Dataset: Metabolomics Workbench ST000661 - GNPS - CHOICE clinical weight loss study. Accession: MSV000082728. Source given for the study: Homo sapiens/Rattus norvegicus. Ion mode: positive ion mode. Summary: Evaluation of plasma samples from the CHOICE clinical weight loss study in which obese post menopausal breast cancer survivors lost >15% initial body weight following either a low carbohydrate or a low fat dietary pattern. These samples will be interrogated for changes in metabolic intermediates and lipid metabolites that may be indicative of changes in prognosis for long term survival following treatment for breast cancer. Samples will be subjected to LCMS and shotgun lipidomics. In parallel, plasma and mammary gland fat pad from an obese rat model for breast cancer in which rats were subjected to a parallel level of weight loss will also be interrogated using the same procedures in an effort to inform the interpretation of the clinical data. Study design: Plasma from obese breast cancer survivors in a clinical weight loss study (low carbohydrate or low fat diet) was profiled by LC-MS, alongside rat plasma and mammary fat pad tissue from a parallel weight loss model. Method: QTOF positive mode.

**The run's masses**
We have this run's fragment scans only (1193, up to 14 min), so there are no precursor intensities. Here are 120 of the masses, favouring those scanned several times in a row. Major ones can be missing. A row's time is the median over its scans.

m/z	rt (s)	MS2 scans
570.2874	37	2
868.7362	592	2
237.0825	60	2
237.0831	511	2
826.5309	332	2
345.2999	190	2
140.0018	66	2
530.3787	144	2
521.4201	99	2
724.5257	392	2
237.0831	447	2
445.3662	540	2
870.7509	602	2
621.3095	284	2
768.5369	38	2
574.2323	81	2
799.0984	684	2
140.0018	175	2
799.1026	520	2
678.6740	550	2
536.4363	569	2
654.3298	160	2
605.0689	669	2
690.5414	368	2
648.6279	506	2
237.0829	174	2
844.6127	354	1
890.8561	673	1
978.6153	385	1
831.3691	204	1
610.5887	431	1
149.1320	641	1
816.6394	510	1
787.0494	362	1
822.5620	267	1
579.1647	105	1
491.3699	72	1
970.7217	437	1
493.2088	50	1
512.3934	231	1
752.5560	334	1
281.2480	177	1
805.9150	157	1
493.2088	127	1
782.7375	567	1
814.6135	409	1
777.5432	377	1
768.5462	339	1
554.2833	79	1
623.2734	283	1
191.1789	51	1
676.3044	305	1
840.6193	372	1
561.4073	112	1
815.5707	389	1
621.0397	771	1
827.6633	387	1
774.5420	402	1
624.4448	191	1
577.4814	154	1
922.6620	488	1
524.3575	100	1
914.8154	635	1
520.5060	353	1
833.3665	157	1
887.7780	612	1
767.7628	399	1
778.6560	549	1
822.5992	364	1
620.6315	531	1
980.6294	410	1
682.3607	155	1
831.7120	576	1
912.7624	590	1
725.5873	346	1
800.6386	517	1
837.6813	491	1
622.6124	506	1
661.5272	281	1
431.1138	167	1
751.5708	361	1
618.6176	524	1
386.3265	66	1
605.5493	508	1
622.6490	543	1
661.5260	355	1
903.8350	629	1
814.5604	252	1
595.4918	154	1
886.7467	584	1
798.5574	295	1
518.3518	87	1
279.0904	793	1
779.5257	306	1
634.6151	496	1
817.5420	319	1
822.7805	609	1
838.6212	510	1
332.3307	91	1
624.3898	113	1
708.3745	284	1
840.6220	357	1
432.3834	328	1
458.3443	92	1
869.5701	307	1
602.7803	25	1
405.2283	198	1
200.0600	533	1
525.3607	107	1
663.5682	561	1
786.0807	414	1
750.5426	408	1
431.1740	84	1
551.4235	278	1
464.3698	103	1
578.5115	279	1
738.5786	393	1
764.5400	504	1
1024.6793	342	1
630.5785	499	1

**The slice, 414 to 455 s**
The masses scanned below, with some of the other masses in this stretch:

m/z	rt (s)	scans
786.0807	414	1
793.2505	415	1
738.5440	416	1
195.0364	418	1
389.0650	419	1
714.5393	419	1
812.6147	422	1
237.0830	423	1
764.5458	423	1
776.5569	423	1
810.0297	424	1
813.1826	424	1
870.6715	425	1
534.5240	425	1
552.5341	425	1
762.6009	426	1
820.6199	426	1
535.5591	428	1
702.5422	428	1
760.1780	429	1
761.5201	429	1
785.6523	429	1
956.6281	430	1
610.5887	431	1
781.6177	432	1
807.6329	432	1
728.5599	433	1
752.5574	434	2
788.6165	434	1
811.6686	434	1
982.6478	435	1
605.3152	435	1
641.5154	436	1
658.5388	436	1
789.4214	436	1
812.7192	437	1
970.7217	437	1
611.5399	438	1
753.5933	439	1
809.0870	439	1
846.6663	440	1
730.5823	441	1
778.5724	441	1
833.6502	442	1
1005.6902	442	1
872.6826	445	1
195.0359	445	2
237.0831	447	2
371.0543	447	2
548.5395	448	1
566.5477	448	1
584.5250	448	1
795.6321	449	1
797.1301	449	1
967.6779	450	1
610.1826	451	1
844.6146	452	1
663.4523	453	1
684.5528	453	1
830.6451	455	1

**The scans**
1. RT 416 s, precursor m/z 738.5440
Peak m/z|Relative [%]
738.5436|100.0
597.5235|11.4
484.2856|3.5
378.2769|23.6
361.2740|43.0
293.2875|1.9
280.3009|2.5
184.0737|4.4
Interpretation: Composition C42H77NO7P+; not identified further. Likely class: Glycerophospholipids.
Fragment ions: 184.0737 C5H15NO4P+; 280.3009 C19H38N+; 361.2740 C23H37O3+; 378.2769 C19H41NO4P+; 597.5235 C40H69O3+ (loss of C2H8NO4P); 738.5436 precursor

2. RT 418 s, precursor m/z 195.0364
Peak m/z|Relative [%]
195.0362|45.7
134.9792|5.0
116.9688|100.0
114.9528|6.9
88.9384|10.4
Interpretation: Reads as inorganic or metal-containing ion.

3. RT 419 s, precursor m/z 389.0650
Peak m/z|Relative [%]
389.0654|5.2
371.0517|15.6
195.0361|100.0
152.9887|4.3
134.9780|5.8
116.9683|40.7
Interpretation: Possibly a dimer of the ion at 195.0361.

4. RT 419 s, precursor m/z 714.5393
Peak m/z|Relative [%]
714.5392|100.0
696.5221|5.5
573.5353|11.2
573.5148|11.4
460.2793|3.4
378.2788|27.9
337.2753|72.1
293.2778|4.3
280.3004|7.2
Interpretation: Best ion formula, uncertain: C40H77NO7P+.
Fragment ions: 280.3004 C19H38N+; 337.2753 C21H37O3+; 573.5353 C35H74O3P+ (loss of C5H3NO4); 714.5392 precursor

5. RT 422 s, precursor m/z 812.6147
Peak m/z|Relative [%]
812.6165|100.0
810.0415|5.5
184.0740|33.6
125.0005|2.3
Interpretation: Fragments are those of a phosphatidylcholine. Mass fits PC 38:3, C46H86NO8P, as [M+H]+.
Fragment ions: 125.0005 C2H6O4P+; 184.0740 C5H15NO4P+; 812.6165 precursor

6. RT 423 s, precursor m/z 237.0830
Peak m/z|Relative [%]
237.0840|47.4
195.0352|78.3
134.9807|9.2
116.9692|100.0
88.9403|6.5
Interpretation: Reads as inorganic or metal-containing ion.

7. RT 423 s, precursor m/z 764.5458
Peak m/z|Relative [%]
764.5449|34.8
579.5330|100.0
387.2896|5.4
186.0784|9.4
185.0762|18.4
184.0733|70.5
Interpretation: Fragments are those of a phosphatidylserine. Mass fits PS 34:0, C40H78NO10P, as [M+H]+.
Fragment ions: 387.2896 C25H39O3+; 579.5330 C37H71O4+ (loss of C3H8NO6P); 764.5449 precursor

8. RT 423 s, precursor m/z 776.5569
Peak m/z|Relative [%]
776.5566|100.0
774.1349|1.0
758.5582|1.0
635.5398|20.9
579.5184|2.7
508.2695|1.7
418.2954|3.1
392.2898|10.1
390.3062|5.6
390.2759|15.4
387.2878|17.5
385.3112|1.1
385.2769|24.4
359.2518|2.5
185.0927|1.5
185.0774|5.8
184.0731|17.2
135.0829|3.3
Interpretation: Composition C45H79NO7P+; not identified further.
Fragment ions: 184.0731 C5H15NO4P+; 385.2769 C28H35N+•; 385.3112 C26H41O2+; 387.2878 C25H39O3+; 390.2759 C20H41NO4P+; 418.2954 C25H40NO4+; 635.5398 C43H71O3+ (loss of C2H8NO4P); 776.5566 precursor

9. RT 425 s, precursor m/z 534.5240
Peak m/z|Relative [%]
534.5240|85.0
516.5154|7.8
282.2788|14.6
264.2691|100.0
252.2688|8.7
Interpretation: Composition C35H68NO2+; not identified further. Likely class: Sphingolipids.
Fragment ions: 252.2688 C17H34N+; 264.2691 C18H34N+; 282.2788 C18H36NO+; 516.5154 C35H66NO+ (loss of H2O); 534.5240 precursor

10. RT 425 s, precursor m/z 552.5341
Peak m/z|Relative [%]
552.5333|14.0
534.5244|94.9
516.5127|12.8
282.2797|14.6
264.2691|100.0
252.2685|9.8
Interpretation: Cer 18:1;O2/17:0, C35H69NO3, [M+H]+; ceramide by its class-specific fragments.
Fragment ions: 252.2685 C17H34N+; 264.2691 C18H34N+; 282.2797 C18H36NO+; 516.5127 C35H66NO+ (loss of 2 H2O); 534.5244 C35H68NO2+ (loss of H2O); 552.5333 precursor

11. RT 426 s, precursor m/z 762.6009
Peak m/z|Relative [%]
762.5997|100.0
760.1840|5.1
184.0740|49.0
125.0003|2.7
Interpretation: Level 3: PC 34:0 | C42H84NO8P | [M+H]+.
Fragment ions: 125.0003 C2H6O4P+; 184.0740 C5H15NO4P+; 762.5997 precursor

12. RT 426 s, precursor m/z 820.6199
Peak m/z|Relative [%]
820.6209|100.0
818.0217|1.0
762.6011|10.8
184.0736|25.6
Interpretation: Probably PC O-40:6, C48H86NO7P, as [M+H]+.
Fragment ions: 184.0736 C5H15NO4P+; 820.6209 precursor

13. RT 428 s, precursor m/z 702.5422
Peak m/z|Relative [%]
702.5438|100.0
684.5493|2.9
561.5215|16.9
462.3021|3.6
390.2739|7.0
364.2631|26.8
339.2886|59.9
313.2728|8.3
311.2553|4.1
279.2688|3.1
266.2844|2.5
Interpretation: Ion C39H77NO7P+, likely [M+H]+ of C39H76NO7P; structure open.
Fragment ions: 266.2844 C18H36N+; 279.2688 C19H35O+; 313.2728 C19H37O3+; 339.2886 C21H39O3+; 561.5215 C37H69O3+ (loss of C2H8NO4P); 702.5438 precursor

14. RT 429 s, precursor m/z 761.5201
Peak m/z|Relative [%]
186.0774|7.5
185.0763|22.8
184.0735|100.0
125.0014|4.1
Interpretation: Probably SM 38:8;O3, C43H73N2O7P, as [M+H]+.
Fragment ions: 184.0735 C5H15NO4P+

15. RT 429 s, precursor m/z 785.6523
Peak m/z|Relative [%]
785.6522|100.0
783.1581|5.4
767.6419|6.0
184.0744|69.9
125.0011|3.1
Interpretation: SM 40:2;O2, C45H89N2O6P, [M+H]+; sphingomyelin by its class-specific fragments.
Fragment ions: 184.0744 C5H15NO4P+; 767.6419 C45H88N2O5P+ (loss of H2O); 785.6522 precursor

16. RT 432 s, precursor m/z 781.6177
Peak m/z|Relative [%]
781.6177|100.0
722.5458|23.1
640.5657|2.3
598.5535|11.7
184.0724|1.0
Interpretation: Ion C43H87N2NaO6P+, likely [M+Na]+ of C43H87N2O6P; structure open.
Fragment ions: 722.5458 C40H78NNaO6P+ (loss of C3H9N); 781.6177 precursor

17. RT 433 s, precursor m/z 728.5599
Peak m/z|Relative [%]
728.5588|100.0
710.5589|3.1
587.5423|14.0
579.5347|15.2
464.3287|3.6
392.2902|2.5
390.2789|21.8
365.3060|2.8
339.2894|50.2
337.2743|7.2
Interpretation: Ion C41H79NO7P+, likely [M+H]+ of C41H78NO7P; structure open.
Fragment ions: 337.2743 C21H37O3+; 339.2894 C21H39O3+; 365.3060 C23H41O3+; 579.5347 C37H71O4+ (loss of C4H8NO3P); 587.5423 C39H71O3+ (loss of C2H8NO4P); 728.5588 precursor

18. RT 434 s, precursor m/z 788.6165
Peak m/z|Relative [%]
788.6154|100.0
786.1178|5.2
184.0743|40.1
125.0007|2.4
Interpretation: Fragments are those of a phosphatidylcholine. Mass fits PC 36:1, C44H86NO8P, as [M+H]+.
Fragment ions: 125.0007 C2H6O4P+; 184.0743 C5H15NO4P+; 788.6154 precursor

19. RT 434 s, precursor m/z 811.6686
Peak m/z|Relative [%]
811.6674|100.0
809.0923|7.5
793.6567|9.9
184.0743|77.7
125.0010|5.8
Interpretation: [M+H]+ of SM 42:3;O2, C47H91N2O6P (rule-based lipid annotation).
Fragment ions: 184.0743 C5H15NO4P+; 793.6567 C47H90N2O5P+ (loss of H2O); 811.6674 precursor

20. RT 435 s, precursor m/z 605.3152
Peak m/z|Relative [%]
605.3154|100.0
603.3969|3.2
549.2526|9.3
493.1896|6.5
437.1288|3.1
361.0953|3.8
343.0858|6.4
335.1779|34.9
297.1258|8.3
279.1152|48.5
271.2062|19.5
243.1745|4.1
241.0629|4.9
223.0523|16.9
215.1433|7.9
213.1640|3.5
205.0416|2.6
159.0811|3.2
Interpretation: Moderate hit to Bis (2,4-di-tert-butylphenyl) pentaerythritol diphosphite, CC(C)(C)c1ccc(OP2OCC3(CO2)COP(Oc2ccc(C(C)(C)C)cc2C(C)(C)C)OC3)c(C(C)(C)C)c1; C33H50O6P2 as [M+H]+. The formula is firmer than the structure.
Fragment ions: 159.0811 C11H11O+; 213.1640 C16H21+; 215.1433 C15H19O+; 223.0523 C11H12O3P+; 243.1745 C17H23O+; 271.2062 C19H27O+; 279.1152 C15H20O3P+; 335.1779 C19H28O3P+; 605.3154 precursor

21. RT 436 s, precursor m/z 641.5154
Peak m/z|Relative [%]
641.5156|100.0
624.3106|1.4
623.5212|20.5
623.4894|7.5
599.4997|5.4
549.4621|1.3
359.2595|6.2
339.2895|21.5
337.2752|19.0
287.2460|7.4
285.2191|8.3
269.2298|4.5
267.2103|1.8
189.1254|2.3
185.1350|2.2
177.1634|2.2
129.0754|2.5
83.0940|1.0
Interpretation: Best ion formula, uncertain: C41H69O5+.

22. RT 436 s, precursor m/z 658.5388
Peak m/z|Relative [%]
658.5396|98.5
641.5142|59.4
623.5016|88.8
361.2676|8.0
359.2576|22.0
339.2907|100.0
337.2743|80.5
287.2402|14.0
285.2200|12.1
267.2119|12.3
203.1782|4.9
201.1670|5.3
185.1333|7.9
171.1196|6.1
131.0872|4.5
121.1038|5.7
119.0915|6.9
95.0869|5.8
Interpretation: Fragments are those of a diacylglycerol. Mass fits DG 38:6, C41H68O5, as [M+NH4]+.
Fragment ions: 185.1333 C14H17+; 267.2119 C20H27+; 285.2200 C20H29O+; 337.2743 C21H37O3+; 339.2907 C21H39O3+; 359.2576 C23H35O3+; 623.5016 C41H67O4+ (loss of H2O + NH3); 641.5142 C41H69O5+ (loss of NH3); 658.5396 precursor

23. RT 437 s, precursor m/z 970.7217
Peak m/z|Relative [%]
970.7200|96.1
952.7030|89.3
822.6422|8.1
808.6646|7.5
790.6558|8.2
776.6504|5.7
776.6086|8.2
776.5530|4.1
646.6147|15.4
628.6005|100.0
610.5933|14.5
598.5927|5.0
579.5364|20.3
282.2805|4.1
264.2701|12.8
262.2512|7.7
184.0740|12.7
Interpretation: Ion C54H100NO13+, likely [M+H]+ of C54H99NO13; structure open.
Fragment ions: 264.2701 C18H34N+; 282.2805 C18H36NO+; 579.5364 C37H71O4+; 598.5927 C41H76NO+; 610.5933 C42H76NO+; 646.6147 C42H80NO3+; 776.5530 C41H78NO12+ (loss of C13H22O); 790.6558 C48H88NO7+ (loss of C6H12O6); 808.6646 C48H90NO8+ (loss of C6H10O5); 970.7200 precursor

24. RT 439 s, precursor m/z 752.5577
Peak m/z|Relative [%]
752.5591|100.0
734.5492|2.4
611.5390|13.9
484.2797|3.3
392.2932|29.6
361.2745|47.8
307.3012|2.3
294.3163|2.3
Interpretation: [M+H]+ of PE O-38:5, C43H78NO7P.
Fragment ions: 294.3163 C20H40N+; 307.3012 C21H39O+; 361.2745 C23H37O3+; 611.5390 C41H71O3+ (loss of C2H8NO4P); 734.5492 C43H77NO6P+ (loss of H2O); 752.5591 precursor

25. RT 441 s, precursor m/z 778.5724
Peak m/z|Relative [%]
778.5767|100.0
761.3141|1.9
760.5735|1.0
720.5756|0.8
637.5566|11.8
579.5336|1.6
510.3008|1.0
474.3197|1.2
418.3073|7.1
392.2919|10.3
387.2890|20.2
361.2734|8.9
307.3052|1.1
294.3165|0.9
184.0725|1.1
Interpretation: Composition C45H81NO7P+; not identified further.
Fragment ions: 184.0725 C5H15NO4P+; 294.3165 C20H40N+; 361.2734 C23H37O3+; 387.2890 C25H39O3+; 392.2919 C20H43NO4P+; 418.3073 C22H45NO4P+; 510.3008 C27H45NO6P+; 579.5336 C37H71O4+ (loss of C8H10NO3P); 637.5566 C43H73O3+ (loss of C2H8NO4P); 778.5767 precursor

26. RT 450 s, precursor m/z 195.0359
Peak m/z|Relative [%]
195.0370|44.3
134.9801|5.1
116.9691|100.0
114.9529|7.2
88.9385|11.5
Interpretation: Reads as inorganic or metal-containing ion.

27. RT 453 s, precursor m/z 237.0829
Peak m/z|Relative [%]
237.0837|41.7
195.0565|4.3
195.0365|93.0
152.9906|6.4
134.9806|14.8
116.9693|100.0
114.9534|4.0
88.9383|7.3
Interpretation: Reads as inorganic or metal-containing ion.

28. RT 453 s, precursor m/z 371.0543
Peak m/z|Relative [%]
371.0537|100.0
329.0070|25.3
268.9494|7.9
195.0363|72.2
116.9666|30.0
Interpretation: Reads as metal adduct ion.

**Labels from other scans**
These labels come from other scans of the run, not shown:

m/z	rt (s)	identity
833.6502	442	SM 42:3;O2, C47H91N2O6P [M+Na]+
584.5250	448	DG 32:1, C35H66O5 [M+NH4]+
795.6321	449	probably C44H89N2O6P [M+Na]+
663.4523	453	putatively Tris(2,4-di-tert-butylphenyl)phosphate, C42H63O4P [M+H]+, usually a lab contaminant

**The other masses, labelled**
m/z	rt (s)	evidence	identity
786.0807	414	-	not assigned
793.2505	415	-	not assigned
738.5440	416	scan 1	C42H77NO7P+
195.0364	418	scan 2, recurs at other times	probably an inorganic or metal-containing ion (perhaps background, or a peak's tail)
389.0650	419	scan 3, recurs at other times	not assigned (perhaps background, or a peak's tail)
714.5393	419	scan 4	tentatively C40H77NO7P+
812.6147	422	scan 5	PC 38:3, C46H86NO8P [M+H]+
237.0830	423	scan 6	probably an inorganic or metal-containing ion
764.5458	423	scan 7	PS 34:0, C40H78NO10P [M+H]+
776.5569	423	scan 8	C45H79NO7P+
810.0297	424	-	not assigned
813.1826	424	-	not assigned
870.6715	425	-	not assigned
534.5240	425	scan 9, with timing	probably [M+H-H2O]+ of the molecule that gives 552.5341 (Cer 18:1;O2/17:0)
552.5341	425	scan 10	Cer 18:1;O2/17:0, C35H69NO3 [M+H]+
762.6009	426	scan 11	PC 34:0, C42H84NO8P [M+H]+
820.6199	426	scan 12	likely PC O-40:6, C48H86NO7P [M+H]+
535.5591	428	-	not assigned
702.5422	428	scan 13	probably C39H76NO7P [M+H]+
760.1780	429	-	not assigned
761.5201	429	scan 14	likely SM 38:8;O3, C43H73N2O7P [M+H]+
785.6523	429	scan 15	SM 40:2;O2, C45H89N2O6P [M+H]+
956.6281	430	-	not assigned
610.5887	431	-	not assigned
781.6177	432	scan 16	probably C43H87N2O6P [M+Na]+
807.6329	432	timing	probably [M+Na]+ of the molecule that gives 785.6523 (SM 40:2;O2)
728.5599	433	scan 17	probably C41H78NO7P [M+H]+
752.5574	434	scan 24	PE O-38:5, C43H78NO7P [M+H]+
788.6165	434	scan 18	PC 36:1, C44H86NO8P [M+H]+
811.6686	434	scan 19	SM 42:3;O2, C47H91N2O6P [M+H]+
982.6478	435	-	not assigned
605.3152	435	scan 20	tentatively Bis (2,4-di-tert-butylphenyl) pentaerythritol diphosphite or an isomer, C33H50O6P2 [M+H]+, usually a lab contaminant
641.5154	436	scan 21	tentatively C41H69O5+
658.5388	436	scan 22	DG 38:6, C41H68O5 [M+NH4]+
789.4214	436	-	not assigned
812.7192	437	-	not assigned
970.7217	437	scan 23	probably C54H99NO13 [M+H]+
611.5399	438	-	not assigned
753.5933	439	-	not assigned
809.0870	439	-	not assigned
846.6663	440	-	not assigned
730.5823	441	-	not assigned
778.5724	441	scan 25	C45H81NO7P+
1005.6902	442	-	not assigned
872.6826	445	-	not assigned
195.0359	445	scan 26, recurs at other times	probably an inorganic or metal-containing ion (perhaps background, or a peak's tail)
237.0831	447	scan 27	probably an inorganic or metal-containing ion
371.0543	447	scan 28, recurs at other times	probably a metal adduct ion (perhaps background, or a peak's tail)
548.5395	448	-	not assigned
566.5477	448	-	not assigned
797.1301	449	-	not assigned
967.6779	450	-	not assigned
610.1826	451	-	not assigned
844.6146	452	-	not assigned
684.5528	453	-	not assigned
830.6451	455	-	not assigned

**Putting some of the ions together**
- At 425 s, 2 masses probably come from one molecule, Cer 18:1;O2/17:0 (C35H69NO3): 552.5341 [M+H]+ and 534.5240 [M+H-H2O]+.
- At 429 s, 2 masses probably come from one molecule, SM 40:2;O2 (C45H89N2O6P): 785.6523 [M+H]+ and 807.6329 [M+Na]+.